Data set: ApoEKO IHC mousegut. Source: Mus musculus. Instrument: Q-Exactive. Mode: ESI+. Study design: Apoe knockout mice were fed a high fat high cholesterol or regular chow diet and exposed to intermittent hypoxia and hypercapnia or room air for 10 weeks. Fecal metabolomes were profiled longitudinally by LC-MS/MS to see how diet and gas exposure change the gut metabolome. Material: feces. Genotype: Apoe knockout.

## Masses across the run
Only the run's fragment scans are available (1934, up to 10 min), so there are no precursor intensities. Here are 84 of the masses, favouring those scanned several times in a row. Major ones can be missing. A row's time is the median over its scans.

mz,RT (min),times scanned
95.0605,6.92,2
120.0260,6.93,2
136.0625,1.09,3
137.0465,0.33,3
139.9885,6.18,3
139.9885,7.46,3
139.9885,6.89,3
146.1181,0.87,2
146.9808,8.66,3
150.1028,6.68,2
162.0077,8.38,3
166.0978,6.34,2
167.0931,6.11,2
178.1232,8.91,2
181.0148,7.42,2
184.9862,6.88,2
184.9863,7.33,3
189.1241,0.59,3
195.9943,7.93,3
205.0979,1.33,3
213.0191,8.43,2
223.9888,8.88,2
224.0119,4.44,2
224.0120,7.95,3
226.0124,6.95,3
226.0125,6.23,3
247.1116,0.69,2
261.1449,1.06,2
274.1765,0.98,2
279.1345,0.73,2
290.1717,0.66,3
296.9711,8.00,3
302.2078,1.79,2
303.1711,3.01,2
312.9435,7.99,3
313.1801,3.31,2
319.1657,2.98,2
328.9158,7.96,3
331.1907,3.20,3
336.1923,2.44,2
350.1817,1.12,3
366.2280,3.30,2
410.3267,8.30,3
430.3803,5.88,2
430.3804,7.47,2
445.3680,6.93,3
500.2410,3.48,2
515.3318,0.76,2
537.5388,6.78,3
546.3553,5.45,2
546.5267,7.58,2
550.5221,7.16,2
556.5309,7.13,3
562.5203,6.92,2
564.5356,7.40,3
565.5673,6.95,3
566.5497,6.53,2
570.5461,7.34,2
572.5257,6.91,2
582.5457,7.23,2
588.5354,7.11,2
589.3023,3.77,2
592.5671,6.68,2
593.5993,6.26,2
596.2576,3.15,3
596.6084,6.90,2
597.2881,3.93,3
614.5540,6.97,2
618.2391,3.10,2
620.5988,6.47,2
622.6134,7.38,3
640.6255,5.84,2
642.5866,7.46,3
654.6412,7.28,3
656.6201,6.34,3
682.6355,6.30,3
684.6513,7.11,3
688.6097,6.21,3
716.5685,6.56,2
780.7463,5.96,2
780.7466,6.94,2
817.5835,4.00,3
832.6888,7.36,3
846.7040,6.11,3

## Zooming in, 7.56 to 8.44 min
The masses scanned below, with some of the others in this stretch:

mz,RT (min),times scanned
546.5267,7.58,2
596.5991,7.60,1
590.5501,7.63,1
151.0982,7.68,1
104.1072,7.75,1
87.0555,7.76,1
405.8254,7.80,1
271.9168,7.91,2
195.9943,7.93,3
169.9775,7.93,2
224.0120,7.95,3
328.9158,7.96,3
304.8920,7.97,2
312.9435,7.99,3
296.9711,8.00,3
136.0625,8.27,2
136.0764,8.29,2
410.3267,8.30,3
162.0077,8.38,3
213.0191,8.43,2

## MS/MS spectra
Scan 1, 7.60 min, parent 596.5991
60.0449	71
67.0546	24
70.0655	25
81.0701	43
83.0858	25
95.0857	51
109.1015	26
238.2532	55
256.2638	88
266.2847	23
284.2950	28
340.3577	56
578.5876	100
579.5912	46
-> Ion C38H78NO3+, likely [M+H]+ of C38H77NO3; structure open. Confidence 0.99.
Annotated peaks: 60.0449: C2H6NO+ | 67.0546: C5H7+ | 70.0655: C4H8N+ | 81.0701: C6H9+ | 83.0858: C6H11+ | 95.0857: C7H11+ | 109.1015: C8H13+ | 238.2532: C16H32N+ | 256.2638: C16H34NO+ | 266.2847: C18H36N+ | 284.2950: C18H38NO+ | 340.3577: C22H46NO+ | 578.5876: C38H76NO2+

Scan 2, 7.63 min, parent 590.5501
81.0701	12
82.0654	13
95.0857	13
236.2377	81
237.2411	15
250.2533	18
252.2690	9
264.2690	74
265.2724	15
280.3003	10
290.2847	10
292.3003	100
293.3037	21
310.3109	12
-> Lipid: Cer 38:3;O2 (C38H71NO3, [M+H]+).
Annotated peaks: 81.0701: C6H9+ | 82.0654: C5H8N+ | 95.0857: C7H11+ | 236.2377: C16H30N+ | 250.2533: C17H32N+ | 252.2690: C17H34N+ | 264.2690: C18H34N+ | 280.3003: C19H38N+ | 290.2847: C20H36N+ | 292.3003: C20H38N+ | 310.3109: C20H40NO+

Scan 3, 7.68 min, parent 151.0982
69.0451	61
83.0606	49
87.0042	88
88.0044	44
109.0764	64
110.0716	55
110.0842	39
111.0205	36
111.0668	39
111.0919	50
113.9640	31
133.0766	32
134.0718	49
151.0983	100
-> Precursor loses NH3 to 134.0718. Fragments with one fitting formula: 134.0718 C7H8N3+, 111.0668 C4H7N4+, 110.0716 C5H8N3+, 109.0764 C6H9N2+, 83.0606 C4H7N2+, 69.0451 C3H5N2+. Often a marker: 110.0716 (histidine immonium); isomers are possible.

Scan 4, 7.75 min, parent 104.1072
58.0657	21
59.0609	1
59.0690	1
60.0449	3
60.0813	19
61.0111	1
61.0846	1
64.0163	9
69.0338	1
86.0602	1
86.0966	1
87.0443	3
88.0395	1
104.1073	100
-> Ion formula C5H14NO+; adduct and structure open. Confidence 1.00. Likely class: Organonitrogen compounds. Possibly formed in the source.
Annotated peaks: 58.0657: C3H8N+ | 60.0449: C2H6NO+ | 60.0813: C3H10N+ | 104.1073: C5H14NO+ precursor

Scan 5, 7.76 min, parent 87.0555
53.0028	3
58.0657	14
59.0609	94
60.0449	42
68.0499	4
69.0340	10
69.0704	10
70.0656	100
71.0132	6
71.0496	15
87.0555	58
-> Ion C3H7N2O+, likely [M+H]+ of C3H6N2O; structure open. Confidence 0.94.
Possible structures for C3H6N2O [M+H]+ (probability): N-methanimidoyl-N-methylformamide, CN(C=N)C=O: 36% | 3-aminoazetidin-2-one, NC1CNC1=O: 7% | N-(methyliminomethyl)formamide, CN=CNC=O: 5% | something else: 52%
Annotated peaks: 59.0609: C2H7N2+ | 60.0449: C2H6NO+ | 87.0555: C3H7N2O+ precursor

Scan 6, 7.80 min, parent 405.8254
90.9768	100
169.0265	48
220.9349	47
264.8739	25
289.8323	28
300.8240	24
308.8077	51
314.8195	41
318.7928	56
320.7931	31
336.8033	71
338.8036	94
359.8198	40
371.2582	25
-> Likely inorganic or metal-containing ion. Confidence 0.65.

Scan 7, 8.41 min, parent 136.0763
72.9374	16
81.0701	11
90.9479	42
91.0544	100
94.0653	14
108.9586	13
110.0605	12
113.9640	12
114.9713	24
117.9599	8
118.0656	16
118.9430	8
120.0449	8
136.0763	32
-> Ion formula C8H10NO+; adduct and structure open. Confidence 0.99.
Annotated peaks: 81.0701: C6H9+ | 91.0544: C7H7+ | 94.0653: C6H8N+ | 110.0605: C6H8NO+ | 118.0656: C8H8N+ | 120.0449: C7H6NO+ | 136.0763: C8H10NO+ precursor

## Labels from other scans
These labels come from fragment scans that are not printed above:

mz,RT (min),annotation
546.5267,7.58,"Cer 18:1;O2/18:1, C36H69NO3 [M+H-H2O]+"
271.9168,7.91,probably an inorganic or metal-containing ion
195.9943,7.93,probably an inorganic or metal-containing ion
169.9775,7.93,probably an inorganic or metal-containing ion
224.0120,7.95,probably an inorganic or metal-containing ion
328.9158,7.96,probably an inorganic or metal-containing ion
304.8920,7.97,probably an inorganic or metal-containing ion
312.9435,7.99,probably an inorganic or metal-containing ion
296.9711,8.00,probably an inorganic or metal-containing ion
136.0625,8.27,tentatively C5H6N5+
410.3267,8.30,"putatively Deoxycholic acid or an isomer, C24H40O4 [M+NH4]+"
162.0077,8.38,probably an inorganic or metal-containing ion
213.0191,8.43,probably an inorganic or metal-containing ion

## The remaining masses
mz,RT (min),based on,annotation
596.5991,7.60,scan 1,probably C38H77NO3 [M+H]+
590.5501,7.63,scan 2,"Cer 38:3;O2, C38H71NO3 [M+H]+"
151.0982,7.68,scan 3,no label
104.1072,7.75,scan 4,C5H14NO+
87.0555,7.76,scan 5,probably C3H6N2O [M+H]+
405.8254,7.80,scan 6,probably an inorganic or metal-containing ion
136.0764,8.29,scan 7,C8H10NO+